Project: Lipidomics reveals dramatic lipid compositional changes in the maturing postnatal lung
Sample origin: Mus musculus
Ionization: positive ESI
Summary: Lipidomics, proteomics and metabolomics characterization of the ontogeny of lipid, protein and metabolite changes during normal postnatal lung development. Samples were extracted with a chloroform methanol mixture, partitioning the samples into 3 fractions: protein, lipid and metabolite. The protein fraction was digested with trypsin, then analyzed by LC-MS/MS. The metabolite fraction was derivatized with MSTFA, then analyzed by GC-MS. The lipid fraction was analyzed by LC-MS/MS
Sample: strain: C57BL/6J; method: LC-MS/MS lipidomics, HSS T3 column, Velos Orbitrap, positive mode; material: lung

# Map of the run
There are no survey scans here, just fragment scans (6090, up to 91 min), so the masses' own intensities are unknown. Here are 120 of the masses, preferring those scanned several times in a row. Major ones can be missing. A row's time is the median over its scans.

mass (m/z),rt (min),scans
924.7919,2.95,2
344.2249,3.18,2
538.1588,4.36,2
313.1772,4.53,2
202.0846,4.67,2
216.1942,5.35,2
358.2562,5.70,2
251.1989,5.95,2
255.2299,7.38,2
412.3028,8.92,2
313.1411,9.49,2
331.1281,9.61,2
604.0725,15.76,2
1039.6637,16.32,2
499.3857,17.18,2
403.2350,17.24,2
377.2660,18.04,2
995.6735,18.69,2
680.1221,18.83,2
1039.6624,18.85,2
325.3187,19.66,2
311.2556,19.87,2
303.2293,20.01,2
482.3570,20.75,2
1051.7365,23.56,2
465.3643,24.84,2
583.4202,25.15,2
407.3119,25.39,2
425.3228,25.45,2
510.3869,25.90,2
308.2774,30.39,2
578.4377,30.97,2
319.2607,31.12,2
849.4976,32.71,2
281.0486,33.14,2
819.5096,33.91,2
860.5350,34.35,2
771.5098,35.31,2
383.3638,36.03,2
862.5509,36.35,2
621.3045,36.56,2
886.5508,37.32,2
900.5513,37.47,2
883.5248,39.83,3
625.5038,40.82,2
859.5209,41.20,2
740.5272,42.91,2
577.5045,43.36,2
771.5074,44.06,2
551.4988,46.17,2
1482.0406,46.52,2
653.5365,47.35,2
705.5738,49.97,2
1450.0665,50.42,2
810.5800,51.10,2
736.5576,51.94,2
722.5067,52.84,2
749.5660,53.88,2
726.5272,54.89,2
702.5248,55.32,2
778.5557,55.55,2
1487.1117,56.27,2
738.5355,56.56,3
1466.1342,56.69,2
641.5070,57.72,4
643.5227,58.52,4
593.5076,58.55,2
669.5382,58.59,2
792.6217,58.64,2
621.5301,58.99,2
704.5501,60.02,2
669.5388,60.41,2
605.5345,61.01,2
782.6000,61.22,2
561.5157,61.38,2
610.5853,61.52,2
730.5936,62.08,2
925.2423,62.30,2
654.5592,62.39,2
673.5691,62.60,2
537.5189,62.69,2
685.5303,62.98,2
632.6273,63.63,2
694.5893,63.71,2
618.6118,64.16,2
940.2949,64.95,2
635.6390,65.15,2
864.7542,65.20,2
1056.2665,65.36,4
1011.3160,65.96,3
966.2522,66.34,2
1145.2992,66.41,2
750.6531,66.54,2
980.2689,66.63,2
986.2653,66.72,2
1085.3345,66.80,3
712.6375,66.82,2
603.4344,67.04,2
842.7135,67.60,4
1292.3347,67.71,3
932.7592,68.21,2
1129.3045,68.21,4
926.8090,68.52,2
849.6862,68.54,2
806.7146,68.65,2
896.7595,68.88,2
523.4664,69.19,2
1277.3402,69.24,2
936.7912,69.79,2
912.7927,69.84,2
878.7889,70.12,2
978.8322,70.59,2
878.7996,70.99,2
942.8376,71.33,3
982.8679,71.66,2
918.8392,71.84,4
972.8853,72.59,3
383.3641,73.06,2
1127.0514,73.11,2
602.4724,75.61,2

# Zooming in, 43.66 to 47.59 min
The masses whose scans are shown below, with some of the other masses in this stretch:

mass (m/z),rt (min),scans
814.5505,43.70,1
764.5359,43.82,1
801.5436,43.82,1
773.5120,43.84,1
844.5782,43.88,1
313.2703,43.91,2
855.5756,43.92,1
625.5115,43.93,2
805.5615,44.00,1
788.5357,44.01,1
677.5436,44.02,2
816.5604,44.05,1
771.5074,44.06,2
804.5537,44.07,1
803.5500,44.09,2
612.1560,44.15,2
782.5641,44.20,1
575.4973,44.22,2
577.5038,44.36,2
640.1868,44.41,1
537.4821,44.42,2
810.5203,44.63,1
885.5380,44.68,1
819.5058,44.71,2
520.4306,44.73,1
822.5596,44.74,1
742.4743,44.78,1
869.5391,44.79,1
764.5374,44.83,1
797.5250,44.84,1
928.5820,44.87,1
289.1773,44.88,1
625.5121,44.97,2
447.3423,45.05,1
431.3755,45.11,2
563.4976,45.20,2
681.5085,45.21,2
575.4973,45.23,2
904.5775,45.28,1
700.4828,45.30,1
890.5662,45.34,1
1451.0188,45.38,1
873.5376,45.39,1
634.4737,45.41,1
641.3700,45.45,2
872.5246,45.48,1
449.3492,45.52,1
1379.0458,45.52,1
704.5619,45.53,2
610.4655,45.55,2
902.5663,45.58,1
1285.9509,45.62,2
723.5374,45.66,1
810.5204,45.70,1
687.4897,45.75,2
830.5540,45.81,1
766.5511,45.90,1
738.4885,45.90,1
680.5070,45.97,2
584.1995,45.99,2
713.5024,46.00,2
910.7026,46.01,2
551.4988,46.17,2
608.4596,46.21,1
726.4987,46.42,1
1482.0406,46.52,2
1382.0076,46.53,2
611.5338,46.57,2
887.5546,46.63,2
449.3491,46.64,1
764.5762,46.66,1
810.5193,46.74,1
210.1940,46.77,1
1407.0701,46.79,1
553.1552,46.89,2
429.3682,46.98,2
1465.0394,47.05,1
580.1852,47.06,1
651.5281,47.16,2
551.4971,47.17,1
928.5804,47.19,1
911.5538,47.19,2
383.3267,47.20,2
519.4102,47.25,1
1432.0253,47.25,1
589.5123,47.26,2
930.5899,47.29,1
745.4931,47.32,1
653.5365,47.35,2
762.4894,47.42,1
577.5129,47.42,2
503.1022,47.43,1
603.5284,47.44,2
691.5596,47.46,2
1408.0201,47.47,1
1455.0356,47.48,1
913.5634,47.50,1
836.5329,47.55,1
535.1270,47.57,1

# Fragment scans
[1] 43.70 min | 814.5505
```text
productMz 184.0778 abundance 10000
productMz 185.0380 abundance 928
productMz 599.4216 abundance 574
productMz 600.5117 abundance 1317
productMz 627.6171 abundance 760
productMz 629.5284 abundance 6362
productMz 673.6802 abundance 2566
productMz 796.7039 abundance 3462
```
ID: Tentative composition C44H81NO10P+. Some main peaks are unassigned, so the spectrum may be mixed.

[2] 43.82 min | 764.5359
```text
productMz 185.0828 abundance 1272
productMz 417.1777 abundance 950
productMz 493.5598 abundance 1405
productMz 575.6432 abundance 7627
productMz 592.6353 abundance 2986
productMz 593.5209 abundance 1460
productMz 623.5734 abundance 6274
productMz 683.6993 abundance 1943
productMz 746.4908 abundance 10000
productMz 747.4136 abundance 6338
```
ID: Tentative composition C40H79NO10P+. This scan alone may not settle the call. Some main peaks are unassigned, so the spectrum may be mixed.

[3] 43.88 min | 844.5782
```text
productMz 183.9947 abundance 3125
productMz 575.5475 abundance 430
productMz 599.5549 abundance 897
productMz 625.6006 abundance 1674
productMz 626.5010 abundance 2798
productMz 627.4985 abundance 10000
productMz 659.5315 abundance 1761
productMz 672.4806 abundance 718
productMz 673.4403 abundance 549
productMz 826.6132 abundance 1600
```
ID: A weak lead: PE 44:8, C49H82NO8P, [M+H]+. (p = 0.59).
Assigned peaks:
575.5475 = C35H76O3P+
599.5549 = C37H75O5+
627.4985 = C43H65NO2+•
659.5315 = C38H76O6P+

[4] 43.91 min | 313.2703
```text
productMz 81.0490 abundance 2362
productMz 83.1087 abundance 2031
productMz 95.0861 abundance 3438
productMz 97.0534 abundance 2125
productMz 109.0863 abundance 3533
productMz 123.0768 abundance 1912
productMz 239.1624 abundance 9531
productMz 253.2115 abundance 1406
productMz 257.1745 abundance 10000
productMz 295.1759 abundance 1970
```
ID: Composition C19H37O3+; not identified further. This scan alone may not settle the call. Some main peaks are unassigned, so the spectrum may be mixed.

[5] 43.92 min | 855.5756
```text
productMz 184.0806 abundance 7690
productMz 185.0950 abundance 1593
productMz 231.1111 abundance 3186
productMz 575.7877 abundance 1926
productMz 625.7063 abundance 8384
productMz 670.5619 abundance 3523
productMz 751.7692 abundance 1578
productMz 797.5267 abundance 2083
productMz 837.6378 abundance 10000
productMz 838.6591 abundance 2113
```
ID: Tentative composition C44H85N2NaO10P+. This ion alone may not settle the call. Some main peaks are unassigned, so the spectrum may be mixed.

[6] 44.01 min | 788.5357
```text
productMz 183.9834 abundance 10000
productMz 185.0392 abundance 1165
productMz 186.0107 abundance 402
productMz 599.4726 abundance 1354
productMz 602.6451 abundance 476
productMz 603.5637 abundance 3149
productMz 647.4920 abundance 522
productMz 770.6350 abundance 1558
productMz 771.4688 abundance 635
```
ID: Tentative composition C42H79NO10P+.

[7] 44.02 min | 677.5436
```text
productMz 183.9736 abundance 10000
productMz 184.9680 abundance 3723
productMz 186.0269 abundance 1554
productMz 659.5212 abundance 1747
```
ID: Reads as inorganic or metal-containing ion. (p = 0.65)

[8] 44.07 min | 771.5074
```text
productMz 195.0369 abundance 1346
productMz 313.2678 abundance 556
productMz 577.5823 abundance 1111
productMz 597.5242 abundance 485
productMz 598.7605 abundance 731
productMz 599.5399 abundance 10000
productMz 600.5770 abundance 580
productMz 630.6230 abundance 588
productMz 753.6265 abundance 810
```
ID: Tentative composition C42H76O10P+. This scan alone may not settle the call.

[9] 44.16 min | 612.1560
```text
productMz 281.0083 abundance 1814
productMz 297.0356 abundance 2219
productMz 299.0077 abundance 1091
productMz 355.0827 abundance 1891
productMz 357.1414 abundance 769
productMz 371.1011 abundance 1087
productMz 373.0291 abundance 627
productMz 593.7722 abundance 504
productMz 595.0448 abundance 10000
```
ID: Reads as siloxane background ion. This scan alone may not settle the call. (p = 0.93)

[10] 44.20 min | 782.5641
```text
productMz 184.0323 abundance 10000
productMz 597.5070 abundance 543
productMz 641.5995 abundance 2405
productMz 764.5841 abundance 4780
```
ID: Tentative composition C44H81NO8P+.

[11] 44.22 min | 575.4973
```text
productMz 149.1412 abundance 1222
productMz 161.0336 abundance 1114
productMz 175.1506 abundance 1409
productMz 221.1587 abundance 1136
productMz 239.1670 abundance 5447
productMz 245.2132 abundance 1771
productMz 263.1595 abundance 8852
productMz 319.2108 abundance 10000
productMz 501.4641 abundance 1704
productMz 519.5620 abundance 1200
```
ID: Composition C37H67O4+; not identified further. This scan alone may not settle the call. Some main peaks are unassigned, so the spectrum may be mixed.

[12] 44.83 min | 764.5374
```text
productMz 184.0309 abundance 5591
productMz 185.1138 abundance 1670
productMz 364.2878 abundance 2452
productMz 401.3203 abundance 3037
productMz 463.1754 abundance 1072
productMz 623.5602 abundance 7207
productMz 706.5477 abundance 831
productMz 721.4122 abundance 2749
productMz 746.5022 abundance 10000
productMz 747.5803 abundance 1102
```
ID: Tentative composition C40H79NO10P+.

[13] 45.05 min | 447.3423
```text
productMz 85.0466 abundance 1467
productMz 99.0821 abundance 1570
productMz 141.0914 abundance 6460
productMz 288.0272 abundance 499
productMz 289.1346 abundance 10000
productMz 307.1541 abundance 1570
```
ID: Tentative composition C28H47O4+. Some main peaks are unassigned, so the spectrum may be mixed.

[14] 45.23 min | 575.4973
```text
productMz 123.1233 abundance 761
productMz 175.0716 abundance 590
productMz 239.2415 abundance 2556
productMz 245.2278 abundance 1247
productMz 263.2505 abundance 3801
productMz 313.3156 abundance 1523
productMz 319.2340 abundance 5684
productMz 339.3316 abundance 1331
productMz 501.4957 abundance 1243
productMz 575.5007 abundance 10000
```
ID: Composition C37H67O4+; not identified further. This scan alone may not settle the call. Some main peaks are unassigned, so the spectrum may be mixed.

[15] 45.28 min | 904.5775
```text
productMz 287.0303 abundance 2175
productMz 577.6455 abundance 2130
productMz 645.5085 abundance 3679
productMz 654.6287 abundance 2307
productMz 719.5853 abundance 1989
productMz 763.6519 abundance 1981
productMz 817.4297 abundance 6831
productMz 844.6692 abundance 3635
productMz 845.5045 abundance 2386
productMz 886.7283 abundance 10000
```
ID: Mass differences fit C3H9N to 845.5045. No formula scored well. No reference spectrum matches.

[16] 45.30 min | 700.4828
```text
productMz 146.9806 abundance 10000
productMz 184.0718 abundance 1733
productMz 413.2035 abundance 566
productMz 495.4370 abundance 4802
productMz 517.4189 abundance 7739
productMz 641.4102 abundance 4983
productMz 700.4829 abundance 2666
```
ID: C36H72NO8P, seen as [M+Na]+: PC 28:0. Only the total of carbons and double bonds is known.
Assigned peaks:
146.9806 = C2H5NaO4P+
413.2035 = C19H35NaO6P+
517.4189 = C31H58NaO4+
641.4102 = C33H63NaO8P+ loss of C3H9N
700.4829 = C36H72NNaO8P+ precursor

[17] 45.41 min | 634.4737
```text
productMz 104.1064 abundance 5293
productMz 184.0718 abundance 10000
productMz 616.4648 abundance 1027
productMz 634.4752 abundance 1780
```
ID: C34H69NO7P+; most likely C34H68NO7P as [M+H]+. No structure assigned. (p = 1.00). Likely class: Glycerophospholipids.
Assigned peaks:
104.1064 = C5H14NO+
184.0718 = C5H15NO4P+
616.4648 = C34H67NO6P+ loss of H2O
634.4752 = C34H69NO7P+ precursor

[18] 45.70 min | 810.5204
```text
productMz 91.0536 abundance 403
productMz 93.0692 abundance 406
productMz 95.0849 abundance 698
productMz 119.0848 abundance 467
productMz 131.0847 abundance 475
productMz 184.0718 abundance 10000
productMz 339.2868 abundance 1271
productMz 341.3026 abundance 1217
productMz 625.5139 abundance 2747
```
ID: C44H77NO10P+; most likely C44H76NO10P as [M+H]+. No structure assigned. (p = 0.98). Likely class: Glycerophospholipids.
Assigned peaks:
91.0536 = C7H7+
93.0692 = C7H9+
95.0849 = C7H11+
119.0848 = C9H11+
131.0847 = C10H11+
184.0718 = C5H15NO4P+
339.2868 = C21H39O3+
341.3026 = C21H41O3+

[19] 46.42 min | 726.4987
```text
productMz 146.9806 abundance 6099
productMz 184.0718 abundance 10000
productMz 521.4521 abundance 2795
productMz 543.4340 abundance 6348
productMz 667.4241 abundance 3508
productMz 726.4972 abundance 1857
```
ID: Composition C38H74NNaO8P+; not identified further. (p = 0.98).
Assigned peaks:
146.9806 = C2H5NaO4P+
543.4340 = C33H60NaO4+
667.4241 = C35H65NaO8P+ loss of C3H9N
726.4972 = C38H74NNaO8P+ precursor

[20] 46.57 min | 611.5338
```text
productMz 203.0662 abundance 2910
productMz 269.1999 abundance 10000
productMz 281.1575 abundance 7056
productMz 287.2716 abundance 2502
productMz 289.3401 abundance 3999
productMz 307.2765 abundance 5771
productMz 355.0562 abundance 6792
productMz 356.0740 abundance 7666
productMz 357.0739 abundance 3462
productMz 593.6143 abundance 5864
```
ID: No formula scored well. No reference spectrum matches.

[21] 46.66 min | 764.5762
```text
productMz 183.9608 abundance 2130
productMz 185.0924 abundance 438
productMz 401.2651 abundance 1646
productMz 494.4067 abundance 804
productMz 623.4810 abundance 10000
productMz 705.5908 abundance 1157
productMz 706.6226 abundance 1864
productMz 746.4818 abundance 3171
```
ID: Tentative composition C41H83NO9P+. This scan alone may not settle the call. Some main peaks are unassigned, so the spectrum may be mixed.

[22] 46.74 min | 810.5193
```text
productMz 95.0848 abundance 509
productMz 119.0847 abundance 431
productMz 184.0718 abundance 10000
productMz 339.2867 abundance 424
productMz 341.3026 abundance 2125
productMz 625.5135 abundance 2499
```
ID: C44H77NO10P+; most likely C44H76NO10P as [M+H]+. No structure assigned. (p = 0.96).
Assigned peaks:
95.0848 = C7H11+
119.0847 = C9H11+
184.0718 = C5H15NO4P+
339.2867 = C21H39O3+
341.3026 = C21H41O3+

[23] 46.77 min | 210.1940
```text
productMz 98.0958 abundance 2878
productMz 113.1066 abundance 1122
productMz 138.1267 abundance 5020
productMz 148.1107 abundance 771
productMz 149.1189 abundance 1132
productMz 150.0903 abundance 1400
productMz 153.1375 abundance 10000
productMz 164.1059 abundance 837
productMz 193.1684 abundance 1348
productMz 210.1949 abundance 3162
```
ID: C12H24N3+; most likely C12H23N3 as [M+H]+. No structure assigned. (p = 0.85).
Assigned peaks:
98.0958 = C6H12N+
113.1066 = C6H13N2+ loss of C6H11N
138.1267 = C9H16N+ loss of C3H8N2
149.1189 = C10H15N+•
153.1375 = C9H17N2+ loss of C3H7N
193.1684 = C12H21N2+ loss of NH3
210.1949 = C12H24N3+ precursor

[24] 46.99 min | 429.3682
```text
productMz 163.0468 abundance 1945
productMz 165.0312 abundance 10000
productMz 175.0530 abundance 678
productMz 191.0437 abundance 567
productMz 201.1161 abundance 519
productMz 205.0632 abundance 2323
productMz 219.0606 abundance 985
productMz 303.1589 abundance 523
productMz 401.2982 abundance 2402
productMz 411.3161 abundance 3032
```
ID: Composition C29H49O2+; not identified further. This scan alone may not settle the call. Some main peaks are unassigned, so the spectrum may be mixed.

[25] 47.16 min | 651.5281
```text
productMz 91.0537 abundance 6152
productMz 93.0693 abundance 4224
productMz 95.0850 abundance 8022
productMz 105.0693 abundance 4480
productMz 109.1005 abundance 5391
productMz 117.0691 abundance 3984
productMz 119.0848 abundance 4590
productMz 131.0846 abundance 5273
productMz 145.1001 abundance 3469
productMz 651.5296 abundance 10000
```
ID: Composition C43H71O4+; not identified further. (p = 0.97). Likely class: Glycerolipids.
Assigned peaks:
91.0537 = C7H7+
93.0693 = C7H9+
95.0850 = C7H11+
105.0693 = C8H9+
109.1005 = C8H13+
117.0691 = C9H9+
119.0848 = C9H11+
131.0846 = C10H11+
145.1001 = C11H13+
651.5296 = C43H71O4+ precursor

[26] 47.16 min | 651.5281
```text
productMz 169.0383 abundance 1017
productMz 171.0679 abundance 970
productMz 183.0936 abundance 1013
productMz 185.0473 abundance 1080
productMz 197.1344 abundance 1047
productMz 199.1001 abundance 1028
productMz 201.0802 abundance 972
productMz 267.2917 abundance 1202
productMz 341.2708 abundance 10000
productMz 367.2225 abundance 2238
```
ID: Composition C43H71O4+; not identified further. This scan alone may not settle the call.

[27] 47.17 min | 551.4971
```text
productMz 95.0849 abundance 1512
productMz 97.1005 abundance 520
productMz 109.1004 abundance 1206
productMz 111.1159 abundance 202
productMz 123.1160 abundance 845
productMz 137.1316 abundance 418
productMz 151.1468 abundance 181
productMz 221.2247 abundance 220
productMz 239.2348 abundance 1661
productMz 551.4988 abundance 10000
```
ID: Composition C35H67O4+; not identified further. (p = 1.00). Likely class: Glycerolipids.
Assigned peaks:
95.0849 = C7H11+
97.1005 = C7H13+
109.1004 = C8H13+
111.1159 = C8H15+
123.1160 = C9H15+
137.1316 = C10H17+
151.1468 = C11H19+
221.2247 = C16H29+
239.2348 = C16H31O+
551.4988 = C35H67O4+ precursor

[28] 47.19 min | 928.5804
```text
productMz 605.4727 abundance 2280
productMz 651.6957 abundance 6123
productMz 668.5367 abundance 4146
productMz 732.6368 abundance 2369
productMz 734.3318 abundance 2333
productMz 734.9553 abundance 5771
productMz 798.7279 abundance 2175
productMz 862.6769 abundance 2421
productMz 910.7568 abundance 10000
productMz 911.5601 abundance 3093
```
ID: Tentative composition C49H87NO13P+. This ion alone may not settle the call. Some main peaks are unassigned, so the spectrum may be mixed.

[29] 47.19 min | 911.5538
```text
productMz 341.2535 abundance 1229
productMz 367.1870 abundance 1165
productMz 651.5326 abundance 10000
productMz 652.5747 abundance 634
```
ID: C49H84O13P+; most likely C49H83O13P as [M+H]+. No structure assigned. This scan alone may not settle the call. (p = 0.87).
Assigned peaks:
651.5326 = C43H71O4+

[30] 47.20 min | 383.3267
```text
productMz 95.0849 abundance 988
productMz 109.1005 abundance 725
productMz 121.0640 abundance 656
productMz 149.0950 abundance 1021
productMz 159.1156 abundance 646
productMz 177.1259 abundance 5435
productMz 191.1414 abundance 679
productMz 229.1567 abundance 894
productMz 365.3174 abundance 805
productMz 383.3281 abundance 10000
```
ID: Composition C27H43O+; not identified further. (p = 1.00). Likely class: Steroids and steroid derivatives.
Assigned peaks:
95.0849 = C7H11+
109.1005 = C8H13+
121.0640 = C8H9O+
149.0950 = C10H13O+
159.1156 = C12H15+
177.1259 = C12H17O+
191.1414 = C13H19O+
229.1567 = C16H21O+
365.3174 = C27H41+ loss of H2O
383.3281 = C27H43O+ precursor

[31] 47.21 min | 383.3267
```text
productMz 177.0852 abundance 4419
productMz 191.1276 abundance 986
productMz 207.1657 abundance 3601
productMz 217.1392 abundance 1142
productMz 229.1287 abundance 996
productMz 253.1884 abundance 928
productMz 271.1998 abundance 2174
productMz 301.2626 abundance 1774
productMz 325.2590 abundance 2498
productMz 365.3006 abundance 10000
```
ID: Composition C27H43O+; not identified further. This scan alone may not settle the call. Some main peaks are unassigned, so the spectrum may be mixed.

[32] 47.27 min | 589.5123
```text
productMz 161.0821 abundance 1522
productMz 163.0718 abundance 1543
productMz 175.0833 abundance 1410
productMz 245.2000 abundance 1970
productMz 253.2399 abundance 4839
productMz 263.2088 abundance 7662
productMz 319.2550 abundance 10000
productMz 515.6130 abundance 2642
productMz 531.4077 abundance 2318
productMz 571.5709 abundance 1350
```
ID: Composition C38H69O4+; not identified further. This scan alone may not settle the call. Some main peaks are unassigned, so the spectrum may be mixed.

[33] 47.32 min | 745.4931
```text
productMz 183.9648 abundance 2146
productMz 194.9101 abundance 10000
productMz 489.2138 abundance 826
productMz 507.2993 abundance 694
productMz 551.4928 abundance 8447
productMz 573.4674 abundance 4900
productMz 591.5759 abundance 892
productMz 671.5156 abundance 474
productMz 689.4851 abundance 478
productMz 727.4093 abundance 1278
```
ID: Tentative composition C38H75NaO10P+.

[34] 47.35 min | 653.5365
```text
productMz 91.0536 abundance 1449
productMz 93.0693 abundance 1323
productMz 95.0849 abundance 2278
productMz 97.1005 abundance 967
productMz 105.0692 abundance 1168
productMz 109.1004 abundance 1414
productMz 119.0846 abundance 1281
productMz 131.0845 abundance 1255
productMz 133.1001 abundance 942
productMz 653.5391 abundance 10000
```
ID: Small ions: 133.1001 C10H13+, 131.0845 C10H11+, 119.0846 C9H11+, 109.1004 C8H13+, 105.0692 C8H9+, 97.1005 C7H13+, 95.0849 C7H11+, 93.0693 C7H9+, 91.0536 C7H7+. Often a marker: 91.0536 (benzyl or tropylium); isomers are possible. No formula scored well. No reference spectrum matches.

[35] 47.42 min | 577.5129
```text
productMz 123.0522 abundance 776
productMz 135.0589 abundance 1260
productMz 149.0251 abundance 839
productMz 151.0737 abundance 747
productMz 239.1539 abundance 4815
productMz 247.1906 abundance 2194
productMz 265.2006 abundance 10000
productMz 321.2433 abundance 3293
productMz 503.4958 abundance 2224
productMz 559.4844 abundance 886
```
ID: Composition C37H69O4+; not identified further. This scan alone may not settle the call.

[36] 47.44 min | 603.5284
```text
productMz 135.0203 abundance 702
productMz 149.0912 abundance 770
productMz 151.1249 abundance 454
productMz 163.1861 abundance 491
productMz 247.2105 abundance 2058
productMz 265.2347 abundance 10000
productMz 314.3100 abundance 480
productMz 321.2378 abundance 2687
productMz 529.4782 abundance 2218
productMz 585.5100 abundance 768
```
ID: Composition C39H71O4+; not identified further. This scan alone may not settle the call. Some main peaks are unassigned, so the spectrum may be mixed.

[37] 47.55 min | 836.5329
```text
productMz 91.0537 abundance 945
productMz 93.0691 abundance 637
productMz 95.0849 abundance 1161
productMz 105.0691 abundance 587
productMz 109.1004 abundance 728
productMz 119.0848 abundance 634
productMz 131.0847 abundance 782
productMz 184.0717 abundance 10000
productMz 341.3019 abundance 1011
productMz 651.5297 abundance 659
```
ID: C46H79NO10P+; most likely C46H78NO10P as [M+H]+. No structure assigned. (p = 0.97).
Assigned peaks:
91.0537 = C7H7+
93.0691 = C7H9+
95.0849 = C7H11+
105.0691 = C8H9+
109.1004 = C8H13+
119.0848 = C9H11+
131.0847 = C10H11+
184.0717 = C5H15NO4P+
341.3019 = C21H41O3+

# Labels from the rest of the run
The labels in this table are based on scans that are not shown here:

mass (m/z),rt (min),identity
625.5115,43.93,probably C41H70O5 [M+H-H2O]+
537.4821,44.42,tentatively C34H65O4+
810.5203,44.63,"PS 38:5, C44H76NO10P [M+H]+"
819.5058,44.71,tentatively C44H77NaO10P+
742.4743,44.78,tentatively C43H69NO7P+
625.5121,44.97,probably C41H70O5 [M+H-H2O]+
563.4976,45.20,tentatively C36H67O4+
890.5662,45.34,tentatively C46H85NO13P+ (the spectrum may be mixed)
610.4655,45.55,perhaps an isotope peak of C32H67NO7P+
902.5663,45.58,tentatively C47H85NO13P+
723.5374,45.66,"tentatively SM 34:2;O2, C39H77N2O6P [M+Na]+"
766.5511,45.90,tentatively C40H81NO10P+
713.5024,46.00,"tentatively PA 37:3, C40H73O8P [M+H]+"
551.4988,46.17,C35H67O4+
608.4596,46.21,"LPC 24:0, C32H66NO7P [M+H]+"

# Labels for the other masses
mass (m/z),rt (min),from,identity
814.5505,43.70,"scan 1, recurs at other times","tentatively C44H81NO10P+ (the spectrum may be mixed) (perhaps background, or a peak's tail)"
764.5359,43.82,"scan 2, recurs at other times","tentatively C40H79NO10P+ (the spectrum may be mixed) (perhaps background, or a peak's tail)"
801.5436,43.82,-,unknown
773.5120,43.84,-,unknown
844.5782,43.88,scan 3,"tentatively PE 44:8, C49H82NO8P [M+H]+"
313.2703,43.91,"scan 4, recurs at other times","probably C19H37O3+ (the spectrum may be mixed) (perhaps background, or a peak's tail)"
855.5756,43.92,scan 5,tentatively C44H85N2NaO10P+ (the spectrum may be mixed)
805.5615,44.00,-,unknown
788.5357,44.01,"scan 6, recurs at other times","tentatively C42H79NO10P+ (perhaps background, or a peak's tail)"
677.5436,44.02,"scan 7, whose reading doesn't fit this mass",unknown
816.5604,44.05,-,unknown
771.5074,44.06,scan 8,tentatively C42H76O10P+
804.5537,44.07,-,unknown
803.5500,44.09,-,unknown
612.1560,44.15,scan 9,probably a siloxane background ion
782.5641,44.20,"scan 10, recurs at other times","tentatively C44H81NO8P+ (perhaps background, or a peak's tail)"
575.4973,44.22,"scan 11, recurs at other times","probably C37H67O4+ (the spectrum may be mixed) (perhaps background, or a peak's tail)"
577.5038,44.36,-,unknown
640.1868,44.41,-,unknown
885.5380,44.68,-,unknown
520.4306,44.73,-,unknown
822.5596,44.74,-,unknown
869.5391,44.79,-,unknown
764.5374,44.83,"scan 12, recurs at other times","tentatively C40H79NO10P+ (perhaps background, or a peak's tail)"
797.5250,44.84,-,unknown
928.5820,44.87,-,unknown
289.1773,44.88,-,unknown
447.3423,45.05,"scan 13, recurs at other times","tentatively C28H47O4+ (the spectrum may be mixed) (perhaps background, or a peak's tail)"
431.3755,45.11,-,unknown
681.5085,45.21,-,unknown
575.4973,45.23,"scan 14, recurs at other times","probably C37H67O4+ (the spectrum may be mixed) (perhaps background, or a peak's tail)"
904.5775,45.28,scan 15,unknown
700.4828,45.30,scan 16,"putatively PC 28:0, C36H72NO8P [M+Na]+"
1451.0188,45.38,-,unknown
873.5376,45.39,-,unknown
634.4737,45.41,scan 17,probably C34H68NO7P [M+H]+
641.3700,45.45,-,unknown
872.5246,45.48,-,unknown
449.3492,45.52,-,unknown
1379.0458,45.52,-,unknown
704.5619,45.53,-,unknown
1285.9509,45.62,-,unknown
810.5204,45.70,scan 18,probably C44H76NO10P [M+H]+
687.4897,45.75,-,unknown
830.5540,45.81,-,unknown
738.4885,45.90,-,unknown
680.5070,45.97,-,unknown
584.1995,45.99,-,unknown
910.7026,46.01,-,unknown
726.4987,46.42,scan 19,C38H74NNaO8P+
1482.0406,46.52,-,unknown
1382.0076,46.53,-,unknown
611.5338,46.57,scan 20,unknown
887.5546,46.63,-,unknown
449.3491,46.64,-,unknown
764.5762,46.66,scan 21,tentatively C41H83NO9P+ (the spectrum may be mixed)
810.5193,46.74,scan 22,probably C44H76NO10P [M+H]+
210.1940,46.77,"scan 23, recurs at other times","probably C12H23N3 [M+H]+ (perhaps background, or a peak's tail)"
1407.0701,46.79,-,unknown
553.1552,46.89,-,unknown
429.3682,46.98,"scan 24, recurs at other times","probably C29H49O2+ (the spectrum may be mixed) (perhaps background, or a peak's tail)"
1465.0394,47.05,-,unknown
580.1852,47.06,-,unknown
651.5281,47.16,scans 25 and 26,C43H71O4+
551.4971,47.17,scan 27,C35H67O4+
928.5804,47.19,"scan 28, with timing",probably [M+NH4]+ of the molecule that gives 911.5538 (C49H83O13P)
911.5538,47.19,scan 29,probably C49H83O13P [M+H]+
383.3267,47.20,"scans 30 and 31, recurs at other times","C27H43O+ (perhaps background, or a peak's tail)"
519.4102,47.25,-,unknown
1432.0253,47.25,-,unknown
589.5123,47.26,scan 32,probably C38H69O4+ (the spectrum may be mixed)
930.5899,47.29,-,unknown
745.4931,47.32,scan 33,tentatively C38H75NaO10P+
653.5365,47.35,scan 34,unknown
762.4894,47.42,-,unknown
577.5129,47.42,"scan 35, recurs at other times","probably C37H69O4+ (perhaps background, or a peak's tail)"
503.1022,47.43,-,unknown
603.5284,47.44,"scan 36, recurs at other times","probably C39H71O4+ (the spectrum may be mixed) (perhaps background, or a peak's tail)"
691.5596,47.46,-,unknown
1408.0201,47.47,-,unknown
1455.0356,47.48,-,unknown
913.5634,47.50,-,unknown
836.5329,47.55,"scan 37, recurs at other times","probably C46H78NO10P [M+H]+ (perhaps background, or a peak's tail)"
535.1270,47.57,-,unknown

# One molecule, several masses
- At 47.19 min, 2 masses probably come from one molecule, C49H83O13P: 911.5538 [M+H]+ and 928.5804 [M+NH4]+.